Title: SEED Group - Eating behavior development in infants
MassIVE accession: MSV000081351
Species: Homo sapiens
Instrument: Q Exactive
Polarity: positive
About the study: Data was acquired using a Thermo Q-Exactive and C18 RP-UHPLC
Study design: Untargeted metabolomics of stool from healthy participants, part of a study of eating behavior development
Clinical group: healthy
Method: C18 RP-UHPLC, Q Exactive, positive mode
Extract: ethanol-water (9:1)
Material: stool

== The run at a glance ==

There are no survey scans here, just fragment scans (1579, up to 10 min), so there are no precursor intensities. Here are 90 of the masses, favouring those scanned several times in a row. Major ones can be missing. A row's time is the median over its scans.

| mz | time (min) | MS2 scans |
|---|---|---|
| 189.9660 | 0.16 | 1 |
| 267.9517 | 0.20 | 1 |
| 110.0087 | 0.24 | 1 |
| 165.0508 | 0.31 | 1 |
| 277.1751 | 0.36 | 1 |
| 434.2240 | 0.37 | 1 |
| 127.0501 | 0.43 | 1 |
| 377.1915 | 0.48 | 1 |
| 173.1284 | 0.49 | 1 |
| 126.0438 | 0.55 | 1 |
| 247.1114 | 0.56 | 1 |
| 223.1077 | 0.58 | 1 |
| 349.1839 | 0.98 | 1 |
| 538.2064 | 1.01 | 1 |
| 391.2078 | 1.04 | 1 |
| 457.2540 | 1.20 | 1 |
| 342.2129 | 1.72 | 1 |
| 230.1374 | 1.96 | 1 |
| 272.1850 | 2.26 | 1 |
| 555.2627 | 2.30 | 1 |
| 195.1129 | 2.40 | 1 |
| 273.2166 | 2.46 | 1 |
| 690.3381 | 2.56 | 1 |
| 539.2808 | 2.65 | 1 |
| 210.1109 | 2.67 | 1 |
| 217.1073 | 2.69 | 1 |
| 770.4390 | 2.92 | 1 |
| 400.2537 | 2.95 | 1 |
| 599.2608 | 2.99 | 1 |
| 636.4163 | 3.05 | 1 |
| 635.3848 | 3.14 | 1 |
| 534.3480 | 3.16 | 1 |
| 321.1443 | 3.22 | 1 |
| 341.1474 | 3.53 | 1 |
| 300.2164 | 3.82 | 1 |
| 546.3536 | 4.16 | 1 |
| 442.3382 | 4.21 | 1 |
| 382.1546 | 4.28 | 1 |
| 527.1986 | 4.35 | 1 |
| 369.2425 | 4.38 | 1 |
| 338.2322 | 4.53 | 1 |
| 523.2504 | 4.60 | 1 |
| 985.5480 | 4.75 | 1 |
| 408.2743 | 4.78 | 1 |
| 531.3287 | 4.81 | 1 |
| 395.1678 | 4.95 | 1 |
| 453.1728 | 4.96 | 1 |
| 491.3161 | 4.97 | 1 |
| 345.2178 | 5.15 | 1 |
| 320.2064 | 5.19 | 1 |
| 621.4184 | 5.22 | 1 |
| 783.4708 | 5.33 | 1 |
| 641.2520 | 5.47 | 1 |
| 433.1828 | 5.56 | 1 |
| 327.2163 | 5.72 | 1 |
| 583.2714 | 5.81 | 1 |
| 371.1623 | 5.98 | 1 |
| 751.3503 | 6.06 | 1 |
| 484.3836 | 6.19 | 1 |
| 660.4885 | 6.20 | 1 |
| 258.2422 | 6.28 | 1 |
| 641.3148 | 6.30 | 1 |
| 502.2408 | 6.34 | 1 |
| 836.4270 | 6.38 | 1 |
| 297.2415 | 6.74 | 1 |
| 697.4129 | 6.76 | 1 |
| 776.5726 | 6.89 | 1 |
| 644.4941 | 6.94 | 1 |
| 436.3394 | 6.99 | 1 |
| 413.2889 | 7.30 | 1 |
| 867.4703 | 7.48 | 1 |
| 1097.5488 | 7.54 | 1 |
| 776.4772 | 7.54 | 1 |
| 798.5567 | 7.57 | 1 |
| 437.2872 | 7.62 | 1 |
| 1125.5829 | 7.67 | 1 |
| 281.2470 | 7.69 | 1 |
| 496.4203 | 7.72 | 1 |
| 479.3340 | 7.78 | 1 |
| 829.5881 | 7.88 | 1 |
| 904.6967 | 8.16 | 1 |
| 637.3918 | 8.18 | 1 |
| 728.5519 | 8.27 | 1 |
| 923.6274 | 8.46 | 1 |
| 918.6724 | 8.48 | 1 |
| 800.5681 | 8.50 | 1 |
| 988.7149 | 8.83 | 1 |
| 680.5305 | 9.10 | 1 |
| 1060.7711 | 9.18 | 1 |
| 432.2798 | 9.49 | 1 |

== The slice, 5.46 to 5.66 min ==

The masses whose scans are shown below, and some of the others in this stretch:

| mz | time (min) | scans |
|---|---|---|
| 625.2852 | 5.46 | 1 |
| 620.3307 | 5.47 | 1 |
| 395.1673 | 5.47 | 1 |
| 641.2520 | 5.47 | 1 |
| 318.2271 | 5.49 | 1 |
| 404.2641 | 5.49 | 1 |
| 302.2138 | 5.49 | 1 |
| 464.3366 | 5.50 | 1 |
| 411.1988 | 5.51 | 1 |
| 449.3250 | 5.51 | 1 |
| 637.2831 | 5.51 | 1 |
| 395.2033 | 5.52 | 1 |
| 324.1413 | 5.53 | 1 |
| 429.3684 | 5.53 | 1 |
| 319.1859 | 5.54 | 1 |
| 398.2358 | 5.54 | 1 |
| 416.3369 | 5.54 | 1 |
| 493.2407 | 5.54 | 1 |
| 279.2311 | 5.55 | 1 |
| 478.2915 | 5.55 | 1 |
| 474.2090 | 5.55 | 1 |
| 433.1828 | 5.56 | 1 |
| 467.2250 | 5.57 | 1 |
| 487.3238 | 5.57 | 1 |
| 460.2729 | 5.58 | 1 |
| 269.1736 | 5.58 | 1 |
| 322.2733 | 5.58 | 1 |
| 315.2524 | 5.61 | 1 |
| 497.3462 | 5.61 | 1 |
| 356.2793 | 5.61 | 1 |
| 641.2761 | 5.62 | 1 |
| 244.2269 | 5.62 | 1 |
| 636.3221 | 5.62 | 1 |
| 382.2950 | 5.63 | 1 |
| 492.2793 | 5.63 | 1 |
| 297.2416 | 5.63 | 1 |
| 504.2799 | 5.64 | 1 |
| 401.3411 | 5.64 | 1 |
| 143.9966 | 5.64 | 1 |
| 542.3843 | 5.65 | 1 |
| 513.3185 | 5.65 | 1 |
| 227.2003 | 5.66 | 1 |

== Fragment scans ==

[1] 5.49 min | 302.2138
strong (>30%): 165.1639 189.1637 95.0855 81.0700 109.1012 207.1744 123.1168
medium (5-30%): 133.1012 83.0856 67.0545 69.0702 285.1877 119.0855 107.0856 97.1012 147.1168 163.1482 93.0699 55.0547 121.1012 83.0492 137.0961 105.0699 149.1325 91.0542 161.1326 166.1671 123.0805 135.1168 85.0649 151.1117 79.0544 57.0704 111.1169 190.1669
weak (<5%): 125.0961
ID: Tentative composition C16H32NO2S+.
Assigned peaks:
- m/z 285.1877 C16H29O2S+ (NH3 lost)
- m/z 207.1744 C14H23O+
- m/z 189.1637 C14H21+
- m/z 165.1639 C12H21+
- m/z 163.1482 C12H19+
- m/z 161.1326 C12H17+
- m/z 151.1117 C10H15O+
- m/z 149.1325 C11H17+
- m/z 147.1168 C11H15+
- m/z 137.0961 C9H13O+
- m/z 135.1168 C10H15+
- m/z 125.0961 C8H13O+
- m/z 123.1168 C9H15+
- m/z 123.0805 C8H11O+
- m/z 121.1012 C9H13+
- m/z 119.0855 C9H11+
- m/z 111.1169 C8H15+
- m/z 109.1012 C8H13+
- m/z 107.0856 C8H11+
- m/z 105.0699 C8H9+
- m/z 97.1012 C7H13+
- m/z 95.0855 C7H11+
- m/z 93.0699 C7H9+
- m/z 91.0542 C7H7+
- m/z 85.0649 C5H9O+
- m/z 83.0856 C6H11+
- m/z 83.0492 C5H7O+
- m/z 81.0700 C6H9+
- m/z 79.0544 C6H7+
- m/z 69.0702 C5H9+
- m/z 67.0545 C5H7+
- m/z 57.0704 C4H9+
- m/z 55.0547 C4H7+

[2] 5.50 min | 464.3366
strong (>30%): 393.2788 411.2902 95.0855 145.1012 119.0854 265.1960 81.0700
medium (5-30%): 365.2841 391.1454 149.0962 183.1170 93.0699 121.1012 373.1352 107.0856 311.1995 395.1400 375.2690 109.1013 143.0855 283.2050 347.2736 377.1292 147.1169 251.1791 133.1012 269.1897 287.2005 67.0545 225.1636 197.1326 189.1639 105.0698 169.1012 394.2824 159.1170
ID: Tentative composition C27H46NO5+.
Assigned peaks:
- m/z 411.2902 C27H39O3+ (2 H2O + NH3 lost)
- m/z 393.2788 C27H37O2+
- m/z 375.2690 C27H35O+
- m/z 365.2841 C26H37O+
- m/z 347.2736 C26H35+
- m/z 287.2005 C19H27O2+
- m/z 251.1791 C19H23+
- m/z 225.1636 C17H21+
- m/z 197.1326 C15H17+
- m/z 189.1639 C14H21+
- m/z 183.1170 C14H15+
- m/z 169.1012 C13H13+
- m/z 159.1170 C12H15+
- m/z 149.0962 C10H13O+
- m/z 147.1169 C11H15+
- m/z 145.1012 C11H13+
- m/z 143.0855 C11H11+
- m/z 121.1012 C9H13+
- m/z 119.0854 C9H11+
- m/z 109.1013 C8H13+
- m/z 107.0856 C8H11+
- m/z 105.0698 C8H9+
- m/z 95.0855 C7H11+
- m/z 93.0699 C7H9+
- m/z 81.0700 C6H9+
- m/z 67.0545 C5H7+

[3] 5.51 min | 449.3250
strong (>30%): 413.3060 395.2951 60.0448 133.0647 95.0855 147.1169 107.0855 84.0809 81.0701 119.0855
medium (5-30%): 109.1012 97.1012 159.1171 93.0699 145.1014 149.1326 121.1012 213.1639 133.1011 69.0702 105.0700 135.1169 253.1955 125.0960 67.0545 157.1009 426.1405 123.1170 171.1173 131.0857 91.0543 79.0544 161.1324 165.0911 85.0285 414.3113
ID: Neutral losses: 3 H2O to 395.2951. Small ions: 171.1173 C13H15+, 161.1324 C12H17+, 159.1171 C12H15+, 157.1009 C12H13+, 149.1326 C11H17+, 147.1169 C11H15+, 145.1014 C11H13+, 135.1169 C10H15+, 131.0857 C10H11+, 125.0960 C8H13O+, 123.1170 C9H15+, 121.1012 C9H13+, 119.0855 C9H11+, 109.1012 C8H13+, 107.0855 C8H11+, 105.0700 C8H9+, 97.1012 C7H13+, 95.0855 C7H11+, 93.0699 C7H9+, 91.0543 C7H7+, 85.0285 C4H5O2+, 84.0809 C5H10N+, 81.0701 C6H9+, 79.0544 C6H7+, 69.0702 C5H9+, 67.0545 C5H7+, 60.0448 C2H6NO+.

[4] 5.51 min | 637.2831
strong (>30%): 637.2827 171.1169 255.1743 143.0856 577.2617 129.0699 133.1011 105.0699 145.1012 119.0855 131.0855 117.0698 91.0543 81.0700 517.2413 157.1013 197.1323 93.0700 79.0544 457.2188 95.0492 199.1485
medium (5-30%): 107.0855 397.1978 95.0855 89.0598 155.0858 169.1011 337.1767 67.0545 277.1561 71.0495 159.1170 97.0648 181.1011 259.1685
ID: Tentative composition C30H46NaO13+.
Assigned peaks:
- m/z 637.2827 precursor
- m/z 577.2617 C28H42NaO11+ (C2H4O2 lost)
- m/z 457.2188 C24H34NaO7+
- m/z 397.1978 C22H30NaO5+
- m/z 337.1767 C20H26NaO3+
- m/z 277.1561 C18H22NaO+
- m/z 259.1685 C17H23O2+
- m/z 255.1743 C18H23O+
- m/z 199.1485 C15H19+
- m/z 197.1323 C15H17+
- m/z 181.1011 C14H13+
- m/z 171.1169 C13H15+
- m/z 169.1011 C13H13+
- m/z 159.1170 C12H15+
- m/z 157.1013 C12H13+
- m/z 155.0858 C12H11+
- m/z 145.1012 C11H13+
- m/z 143.0856 C11H11+
- m/z 131.0855 C10H11+
- m/z 129.0699 C10H9+
- m/z 119.0855 C9H11+
- m/z 117.0698 C9H9+
- m/z 107.0855 C8H11+
- m/z 105.0699 C8H9+
- m/z 97.0648 C6H9O+
- m/z 95.0855 C7H11+
- m/z 95.0492 C6H7O+
- m/z 93.0700 C7H9+
- m/z 91.0543 C7H7+
- m/z 89.0598 C4H9O2+
- m/z 81.0700 C6H9+
- m/z 79.0544 C6H7+
- m/z 71.0495 C4H7O+
- m/z 67.0545 C5H7+

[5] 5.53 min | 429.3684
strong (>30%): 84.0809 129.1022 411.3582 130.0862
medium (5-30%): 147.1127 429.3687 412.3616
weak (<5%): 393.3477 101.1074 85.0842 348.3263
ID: [M+H]+ of C24H48N2O4; a weak lead is 6-amino-2-(12-hydroxyoctadecanoylamino)hexanoic acid, CCCCCCC(O)CCCCCCCCCCC(=O)NC(CCCCN)C(=O)O or something close to it.
Assigned peaks:
- m/z 429.3687 precursor
- m/z 411.3582 C24H47N2O3+ (H2O lost)
- m/z 147.1127 C6H15N2O2+
- m/z 130.0862 C6H12NO2+
- m/z 129.1022 C6H13N2O+
- m/z 84.0809 C5H10N+
Ranked candidates for C24H48N2O4 [M+H]+:
- 6-amino-2-(12-hydroxyoctadecanoylamino)hexanoic acid, CCCCCCC(O)CCCCCCCCCCC(=O)NC(CCCCN)C(=O)O 0.26
- CCCCCCC(O)CCCCCCCCCCC(=O)NCCCCC(N)C(=O)O (in silico) 0.03
- not listed 0.71

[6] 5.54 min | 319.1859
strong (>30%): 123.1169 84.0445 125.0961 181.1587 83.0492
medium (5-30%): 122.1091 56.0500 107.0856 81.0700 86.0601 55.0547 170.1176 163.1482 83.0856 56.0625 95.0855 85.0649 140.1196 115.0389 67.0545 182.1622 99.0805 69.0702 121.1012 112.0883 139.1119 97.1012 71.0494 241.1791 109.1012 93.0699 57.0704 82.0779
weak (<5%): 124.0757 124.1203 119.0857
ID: C14H27N2O6+; most likely C14H23NO6 as [M+NH4]+. No structure assigned. This ion alone may not settle the call.
Assigned peaks:
- m/z 181.1587 C12H21O+
- m/z 170.1176 C9H16NO2+
- m/z 163.1482 C12H19+
- m/z 139.1119 C9H15O+
- m/z 125.0961 C8H13O+
- m/z 124.0757 C7H10NO+
- m/z 123.1169 C9H15+
- m/z 121.1012 C9H13+
- m/z 119.0857 C9H11+
- m/z 115.0389 C5H7O3+
- m/z 109.1012 C8H13+
- m/z 107.0856 C8H11+
- m/z 99.0805 C6H11O+
- m/z 97.1012 C7H13+
- m/z 95.0855 C7H11+
- m/z 93.0699 C7H9+
- m/z 86.0601 C4H8NO+
- m/z 85.0649 C5H9O+
- m/z 84.0445 C4H6NO+
- m/z 83.0856 C6H11+
- m/z 83.0492 C5H7O+
- m/z 81.0700 C6H9+
- m/z 71.0494 C4H7O+
- m/z 69.0702 C5H9+
- m/z 67.0545 C5H7+
- m/z 57.0704 C4H9+
- m/z 56.0500 C3H6N+
- m/z 55.0547 C4H7+

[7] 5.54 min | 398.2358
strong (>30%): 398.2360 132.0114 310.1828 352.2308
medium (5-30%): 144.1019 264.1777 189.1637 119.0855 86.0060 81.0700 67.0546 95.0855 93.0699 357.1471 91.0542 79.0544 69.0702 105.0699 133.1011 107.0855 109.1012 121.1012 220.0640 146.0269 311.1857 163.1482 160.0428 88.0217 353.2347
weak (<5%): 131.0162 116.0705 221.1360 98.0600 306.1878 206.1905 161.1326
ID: Tentative composition C21H36NO4S+.
Assigned peaks:
- m/z 398.2360 precursor
- m/z 352.2308 C20H34NO2S+ (CH2O2 lost)
- m/z 310.1828 C17H28NO2S+ (C4H8O2 lost)
- m/z 306.1878 C18H28NOS+ (C3H8O3 lost)
- m/z 264.1777 C16H26NS+
- m/z 220.0640 C8H14NO4S+
- m/z 206.1905 C14H24N+
- m/z 189.1637 C14H21+
- m/z 163.1482 C12H19+
- m/z 161.1326 C12H17+
- m/z 160.0428 C6H10NO2S+
- m/z 146.0269 C5H8NO2S+
- m/z 144.1019 C7H14NO2+
- m/z 132.0114 C4H6NO2S+
- m/z 131.0162 C5H7O2S+
- m/z 121.1012 C9H13+
- m/z 119.0855 C9H11+
- m/z 116.0705 C5H10NO2+
- m/z 109.1012 C8H13+
- m/z 107.0855 C8H11+
- m/z 105.0699 C8H9+
- m/z 98.0600 C5H8NO+
- m/z 95.0855 C7H11+
- m/z 93.0699 C7H9+
- m/z 91.0542 C7H7+
- m/z 88.0217 C3H6NS+
- m/z 86.0060 C3H4NS+
- m/z 81.0700 C6H9+
- m/z 79.0544 C6H7+
- m/z 69.0702 C5H9+
- m/z 67.0546 C5H7+

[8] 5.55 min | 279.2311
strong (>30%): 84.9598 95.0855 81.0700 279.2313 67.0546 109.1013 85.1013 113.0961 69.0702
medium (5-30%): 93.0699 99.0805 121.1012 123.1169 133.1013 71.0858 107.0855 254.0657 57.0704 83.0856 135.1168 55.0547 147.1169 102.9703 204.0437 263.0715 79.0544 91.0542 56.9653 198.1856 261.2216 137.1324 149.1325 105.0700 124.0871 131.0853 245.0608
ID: The ion is C18H31O2+.
Assigned peaks:
- m/z 279.2313 precursor
- m/z 261.2216 C18H29O+ (H2O lost)
- m/z 149.1325 C11H17+
- m/z 147.1169 C11H15+
- m/z 137.1324 C10H17+
- m/z 135.1168 C10H15+
- m/z 131.0853 C10H11+
- m/z 123.1169 C9H15+
- m/z 121.1012 C9H13+
- m/z 113.0961 C7H13O+
- m/z 109.1013 C8H13+
- m/z 107.0855 C8H11+
- m/z 105.0700 C8H9+
- m/z 99.0805 C6H11O+
- m/z 95.0855 C7H11+
- m/z 93.0699 C7H9+
- m/z 91.0542 C7H7+
- m/z 85.1013 C6H13+
- m/z 83.0856 C6H11+
- m/z 81.0700 C6H9+
- m/z 79.0544 C6H7+
- m/z 71.0858 C5H11+
- m/z 69.0702 C5H9+
- m/z 67.0546 C5H7+
- m/z 57.0704 C4H9+
- m/z 55.0547 C4H7+

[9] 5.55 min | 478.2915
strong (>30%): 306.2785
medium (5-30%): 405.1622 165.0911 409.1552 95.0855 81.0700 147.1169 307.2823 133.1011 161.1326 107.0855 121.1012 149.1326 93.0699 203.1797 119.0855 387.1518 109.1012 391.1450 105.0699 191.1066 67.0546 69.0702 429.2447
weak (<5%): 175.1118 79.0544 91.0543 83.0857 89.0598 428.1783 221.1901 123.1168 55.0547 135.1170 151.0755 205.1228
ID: [M+H]+ of C23H44NO7P; a weak lead is GP-NAE 18:2, CCCCCC=CCC=CCCCCCCCC(=O)NCCOP(=O)(O)OCC(O)CO or something close to it.
Assigned peaks:
- m/z 306.2785 C20H36NO+
- m/z 203.1797 C15H23+
- m/z 191.1066 C12H15O2+
- m/z 175.1118 C12H15O+
- m/z 165.0911 C10H13O2+
- m/z 161.1326 C12H17+
- m/z 149.1326 C11H17+
- m/z 147.1169 C11H15+
- m/z 121.1012 C9H13+
- m/z 119.0855 C9H11+
- m/z 109.1012 C8H13+
- m/z 107.0855 C8H11+
- m/z 105.0699 C8H9+
- m/z 95.0855 C7H11+
- m/z 93.0699 C7H9+
- m/z 91.0543 C7H7+
- m/z 83.0857 C6H11+
- m/z 81.0700 C6H9+
- m/z 79.0544 C6H7+
- m/z 69.0702 C5H9+
- m/z 67.0546 C5H7+

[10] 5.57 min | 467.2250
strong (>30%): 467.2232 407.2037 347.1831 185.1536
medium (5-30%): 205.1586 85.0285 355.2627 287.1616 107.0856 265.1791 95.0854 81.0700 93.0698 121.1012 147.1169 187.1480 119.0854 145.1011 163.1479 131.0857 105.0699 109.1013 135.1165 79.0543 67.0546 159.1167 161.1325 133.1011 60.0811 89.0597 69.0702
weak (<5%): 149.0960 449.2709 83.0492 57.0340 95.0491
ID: C22H36NaO9+; most likely C22H36O9 as [M+Na]+. No structure assigned.
Assigned peaks:
- m/z 467.2232 precursor
- m/z 407.2037 C20H32NaO7+ (C2H4O2 lost)
- m/z 347.1831 C18H28NaO5+
- m/z 287.1616 C16H24NaO3+
- m/z 265.1791 C16H25O3+
- m/z 205.1586 C14H21O+
- m/z 187.1480 C14H19+
- m/z 185.1536 C11H21O2+
- m/z 163.1479 C12H19+
- m/z 161.1325 C12H17+
- m/z 159.1167 C12H15+
- m/z 149.0960 C10H13O+
- m/z 147.1169 C11H15+
- m/z 145.1011 C11H13+
- m/z 135.1165 C10H15+
- m/z 131.0857 C10H11+
- m/z 121.1012 C9H13+
- m/z 119.0854 C9H11+
- m/z 109.1013 C8H13+
- m/z 107.0856 C8H11+
- m/z 105.0699 C8H9+
- m/z 95.0854 C7H11+
- m/z 95.0491 C6H7O+
- m/z 93.0698 C7H9+
- m/z 89.0597 C4H9O2+
- m/z 85.0285 C4H5O2+
- m/z 83.0492 C5H7O+
- m/z 81.0700 C6H9+
- m/z 79.0543 C6H7+
- m/z 69.0702 C5H9+
- m/z 67.0546 C5H7+
- m/z 57.0340 C3H5O+

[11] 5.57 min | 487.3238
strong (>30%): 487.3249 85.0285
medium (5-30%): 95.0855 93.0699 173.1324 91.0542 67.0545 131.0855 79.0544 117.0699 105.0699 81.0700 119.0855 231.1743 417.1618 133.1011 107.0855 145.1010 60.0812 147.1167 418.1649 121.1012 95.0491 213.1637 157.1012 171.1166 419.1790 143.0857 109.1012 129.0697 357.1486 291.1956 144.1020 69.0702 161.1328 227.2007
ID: Small ions: 173.1324 C13H17+, 171.1166 C13H15+, 161.1328 C12H17+, 157.1012 C12H13+, 147.1167 C11H15+, 145.1010 C11H13+, 144.1020 C7H14NO2+, 143.0857 C11H11+, 131.0855 C10H11+, 129.0697 C10H9+, 121.1012 C9H13+, 119.0855 C9H11+, 117.0699 C9H9+, 109.1012 C8H13+, 107.0855 C8H11+, 105.0699 C8H9+, 95.0855 C7H11+, 95.0491 C6H7O+, 93.0699 C7H9+, 91.0542 C7H7+, 85.0285 C4H5O2+, 81.0700 C6H9+, 79.0544 C6H7+, 69.0702 C5H9+, 67.0545 C5H7+, 60.0812 C3H10N+.

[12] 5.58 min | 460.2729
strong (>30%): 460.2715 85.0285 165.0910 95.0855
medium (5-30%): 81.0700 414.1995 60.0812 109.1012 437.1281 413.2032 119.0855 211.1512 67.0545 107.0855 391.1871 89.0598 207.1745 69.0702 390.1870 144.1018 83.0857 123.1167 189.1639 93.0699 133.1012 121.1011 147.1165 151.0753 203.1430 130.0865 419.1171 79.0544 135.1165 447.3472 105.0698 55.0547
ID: Tentative composition C23H42NO6S+.
Assigned peaks:
- m/z 460.2715 precursor
- m/z 211.1512 C13H23S+
- m/z 207.1745 C14H23O+
- m/z 203.1430 C14H19O+
- m/z 189.1639 C14H21+
- m/z 165.0910 C10H13O2+
- m/z 151.0753 C9H11O2+
- m/z 147.1165 C11H15+
- m/z 144.1018 C7H14NO2+
- m/z 135.1165 C10H15+
- m/z 130.0865 C6H12NO2+
- m/z 123.1167 C9H15+
- m/z 121.1011 C9H13+
- m/z 119.0855 C9H11+
- m/z 109.1012 C8H13+
- m/z 107.0855 C8H11+
- m/z 105.0698 C8H9+
- m/z 95.0855 C7H11+
- m/z 93.0699 C7H9+
- m/z 85.0285 C4H5O2+
- m/z 83.0857 C6H11+
- m/z 81.0700 C6H9+
- m/z 79.0544 C6H7+
- m/z 69.0702 C5H9+
- m/z 67.0545 C5H7+
- m/z 60.0812 C3H10N+
- m/z 55.0547 C4H7+

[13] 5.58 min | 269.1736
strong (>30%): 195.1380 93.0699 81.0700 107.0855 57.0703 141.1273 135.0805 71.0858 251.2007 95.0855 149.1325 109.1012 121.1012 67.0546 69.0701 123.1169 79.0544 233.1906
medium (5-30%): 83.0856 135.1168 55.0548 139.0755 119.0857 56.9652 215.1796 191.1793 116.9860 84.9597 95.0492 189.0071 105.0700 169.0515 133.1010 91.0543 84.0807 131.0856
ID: Neutral losses: C6H10O4 to 123.1169. Small ions: 149.1325 C11H17+, 135.1168 C10H15+, 135.0805 C9H11O+, 123.1169 C9H15+, 121.1012 C9H13+, 119.0857 C9H11+, 109.1012 C8H13+, 107.0855 C8H11+, 105.0700 C8H9+, 95.0855 C7H11+, 95.0492 C6H7O+, 93.0699 C7H9+, 91.0543 C7H7+, 84.0807 C5H10N+, 83.0856 C6H11+, 81.0700 C6H9+, 79.0544 C6H7+, 71.0858 C5H11+, 69.0701 C5H9+, 67.0546 C5H7+, 57.0703 C4H9+, 55.0548 C4H7+.

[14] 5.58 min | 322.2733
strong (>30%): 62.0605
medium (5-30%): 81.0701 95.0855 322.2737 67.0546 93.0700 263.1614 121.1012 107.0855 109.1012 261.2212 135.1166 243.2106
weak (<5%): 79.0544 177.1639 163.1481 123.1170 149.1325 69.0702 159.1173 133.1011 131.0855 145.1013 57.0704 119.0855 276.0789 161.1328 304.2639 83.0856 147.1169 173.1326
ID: A weak lead: NAE 18:3, C20H35NO2, [M+H]+.
Assigned peaks:
- m/z 322.2737 precursor
- m/z 261.2212 C18H29O+ (C2H7NO lost)
- m/z 243.2106 C18H27+
- m/z 135.1166 C10H15+
- m/z 121.1012 C9H13+
- m/z 109.1012 C8H13+
- m/z 107.0855 C8H11+
- m/z 95.0855 C7H11+
- m/z 93.0700 C7H9+
- m/z 81.0701 C6H9+
- m/z 79.0544 C6H7+
- m/z 67.0546 C5H7+
- m/z 62.0605 C2H8NO+

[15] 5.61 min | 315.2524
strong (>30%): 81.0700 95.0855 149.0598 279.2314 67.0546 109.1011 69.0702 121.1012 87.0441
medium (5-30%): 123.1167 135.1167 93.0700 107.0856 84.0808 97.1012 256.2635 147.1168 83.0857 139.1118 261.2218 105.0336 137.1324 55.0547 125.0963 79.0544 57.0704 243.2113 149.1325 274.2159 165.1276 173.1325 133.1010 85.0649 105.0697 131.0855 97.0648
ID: Neutral losses: 2 H2O to 279.2314, 3 H2O to 261.2218. Small ions: 139.1118 C9H15O+, 137.1324 C10H17+, 125.0963 C8H13O+, 123.1167 C9H15+, 109.1011 C8H13+, 107.0856 C8H11+, 105.0697 C8H9+, 97.1012 C7H13+, 97.0648 C6H9O+, 95.0855 C7H11+, 93.0700 C7H9+, 87.0441 C4H7O2+, 85.0649 C5H9O+, 84.0808 C5H10N+, 83.0857 C6H11+, 81.0700 C6H9+, 79.0544 C6H7+, 69.0702 C5H9+, 67.0546 C5H7+, 57.0704 C4H9+, 55.0547 C4H7+.

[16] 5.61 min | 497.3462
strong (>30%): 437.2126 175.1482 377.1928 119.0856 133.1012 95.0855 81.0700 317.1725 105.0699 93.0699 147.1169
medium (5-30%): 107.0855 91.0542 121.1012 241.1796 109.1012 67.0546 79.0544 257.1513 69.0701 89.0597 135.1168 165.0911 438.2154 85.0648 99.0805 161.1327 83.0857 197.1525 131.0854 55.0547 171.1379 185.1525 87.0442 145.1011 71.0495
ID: Tentative composition C28H49O7+. This ion alone may not settle the call.
Assigned peaks:
- m/z 241.1796 C14H25O3+
- m/z 175.1482 C13H19+
- m/z 171.1379 C10H19O2+
- m/z 165.0911 C10H13O2+
- m/z 161.1327 C12H17+
- m/z 147.1169 C11H15+
- m/z 145.1011 C11H13+
- m/z 135.1168 C10H15+
- m/z 131.0854 C10H11+
- m/z 121.1012 C9H13+
- m/z 119.0856 C9H11+
- m/z 109.1012 C8H13+
- m/z 107.0855 C8H11+
- m/z 105.0699 C8H9+
- m/z 99.0805 C6H11O+
- m/z 95.0855 C7H11+
- m/z 93.0699 C7H9+
- m/z 91.0542 C7H7+
- m/z 87.0442 C4H7O2+
- m/z 85.0648 C5H9O+
- m/z 83.0857 C6H11+
- m/z 81.0700 C6H9+
- m/z 79.0544 C6H7+
- m/z 71.0495 C4H7O+
- m/z 69.0701 C5H9+
- m/z 67.0546 C5H7+
- m/z 55.0547 C4H7+

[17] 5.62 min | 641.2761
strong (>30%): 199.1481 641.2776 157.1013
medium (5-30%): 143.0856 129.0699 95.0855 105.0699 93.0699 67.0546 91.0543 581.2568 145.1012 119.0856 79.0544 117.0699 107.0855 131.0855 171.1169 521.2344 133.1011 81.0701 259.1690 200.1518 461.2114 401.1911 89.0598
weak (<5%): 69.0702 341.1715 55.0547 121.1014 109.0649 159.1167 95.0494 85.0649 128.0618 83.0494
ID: Neutral losses: C2H4O2 to 581.2568. Tentative formulas, best first: C26H45N2O16+, score 0.51; C38H41O9+, score 0.15. If C26H45N2O16+: fragments: 581.2568 C24H41N2O14+, 521.2344 C22H37N2O12+, 461.2114 C20H33N2O10+, 401.1911 C18H29N2O8+, 341.1715 C16H25N2O6+, 259.1690 C17H23O2+, 199.1481 C15H19+, 171.1169 C13H15+, 157.1013 C12H13+, 145.1012 C11H13+, 143.0856 C11H11+, 131.0855 C10H11+, 129.0699 C10H9+, 121.1014 C9H13+, 119.0856 C9H11+, 117.0699 C9H9+, 107.0855 C8H11+, 105.0699 C8H9+, 95.0855 C7H11+, 93.0699 C7H9+, 91.0543 C7H7+, 89.0598 C4H9O2+, 81.0701 C6H9+, 79.0544 C6H7+, 69.0702 C5H9+, 67.0546 C5H7+, 55.0547 C4H7+.

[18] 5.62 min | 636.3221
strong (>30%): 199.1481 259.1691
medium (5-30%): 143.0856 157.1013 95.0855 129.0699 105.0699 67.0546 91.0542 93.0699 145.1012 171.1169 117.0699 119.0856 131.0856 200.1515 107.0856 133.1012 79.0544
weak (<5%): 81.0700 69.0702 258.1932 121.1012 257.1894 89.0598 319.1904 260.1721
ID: Tentative formulas, best first: C29H50NO14+, score 0.67. Top candidate: [M+NH4]+ of C29H46O14. If C29H50NO14+: fragment formulas: 259.1691 C17H23O2+, 199.1481 C15H19+, 171.1169 C13H15+, 157.1013 C12H13+, 145.1012 C11H13+, 143.0856 C11H11+, 131.0856 C10H11+, 129.0699 C10H9+, 119.0856 C9H11+, 117.0699 C9H9+, 107.0856 C8H11+, 105.0699 C8H9+, 95.0855 C7H11+, 93.0699 C7H9+, 91.0542 C7H7+, 79.0544 C6H7+, 67.0546 C5H7+.

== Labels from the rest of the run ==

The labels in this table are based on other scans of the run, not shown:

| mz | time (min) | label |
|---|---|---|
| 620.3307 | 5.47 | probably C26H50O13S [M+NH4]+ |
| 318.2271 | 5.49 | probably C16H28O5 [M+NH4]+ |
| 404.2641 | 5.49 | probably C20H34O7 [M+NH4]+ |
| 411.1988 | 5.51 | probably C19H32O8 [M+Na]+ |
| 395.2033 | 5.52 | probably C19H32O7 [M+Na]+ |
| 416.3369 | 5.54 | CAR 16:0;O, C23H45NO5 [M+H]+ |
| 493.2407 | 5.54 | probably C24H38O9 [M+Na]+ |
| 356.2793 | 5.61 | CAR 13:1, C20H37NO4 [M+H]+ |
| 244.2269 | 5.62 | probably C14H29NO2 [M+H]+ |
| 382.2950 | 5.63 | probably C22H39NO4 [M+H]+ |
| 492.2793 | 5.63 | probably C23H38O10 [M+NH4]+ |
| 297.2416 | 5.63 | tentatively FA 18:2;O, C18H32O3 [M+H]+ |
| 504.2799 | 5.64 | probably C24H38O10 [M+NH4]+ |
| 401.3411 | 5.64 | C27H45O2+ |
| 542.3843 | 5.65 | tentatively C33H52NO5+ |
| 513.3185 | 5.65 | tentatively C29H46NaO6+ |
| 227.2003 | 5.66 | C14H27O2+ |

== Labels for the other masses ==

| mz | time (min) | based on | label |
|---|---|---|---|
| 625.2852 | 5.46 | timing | probably [M+Na]+ of the molecule that gives 620.3307 (C26H50O13S) |
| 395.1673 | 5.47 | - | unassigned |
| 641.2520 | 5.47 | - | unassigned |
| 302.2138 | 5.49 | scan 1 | tentatively C16H32NO2S+ |
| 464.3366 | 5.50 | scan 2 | tentatively C27H46NO5+ |
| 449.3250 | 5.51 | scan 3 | unassigned |
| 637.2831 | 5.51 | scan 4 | tentatively C30H46NaO13+ |
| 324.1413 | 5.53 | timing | probably [M+Na]+ of the molecule that gives 319.1859 (C14H23NO6) |
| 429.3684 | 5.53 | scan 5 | tentatively 6-amino-2-(12-hydroxyoctadecanoylamino)hexanoic acid or an isomer, C24H48N2O4 [M+H]+ |
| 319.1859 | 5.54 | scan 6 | probably C14H23NO6 [M+NH4]+ |
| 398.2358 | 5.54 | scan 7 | tentatively C21H36NO4S+ |
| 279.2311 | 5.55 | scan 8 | C18H31O2+ |
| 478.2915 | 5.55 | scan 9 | tentatively GP-NAE 18:2 or an isomer, C23H44NO7P [M+H]+ |
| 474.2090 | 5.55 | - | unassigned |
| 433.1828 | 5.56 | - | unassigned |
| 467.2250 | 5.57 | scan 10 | probably C22H36O9 [M+Na]+ |
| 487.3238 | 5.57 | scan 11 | unassigned |
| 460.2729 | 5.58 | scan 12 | tentatively C23H42NO6S+ |
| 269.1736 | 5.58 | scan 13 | unassigned |
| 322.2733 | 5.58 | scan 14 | tentatively NAE 18:3, C20H35NO2 [M+H]+ |
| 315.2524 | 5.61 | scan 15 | unassigned |
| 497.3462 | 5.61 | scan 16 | tentatively C28H49O7+ |
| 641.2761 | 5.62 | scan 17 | unassigned |
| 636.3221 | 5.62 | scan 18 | unassigned |
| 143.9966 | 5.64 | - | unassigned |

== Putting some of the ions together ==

- At 5.47 min, 2 masses probably come from one molecule, C26H50O13S: 620.3307 [M+NH4]+ and 625.2852 [M+Na]+.
- At 5.54 min, 2 masses probably come from one molecule, C14H23NO6: 319.1859 [M+NH4]+ and 324.1413 [M+Na]+.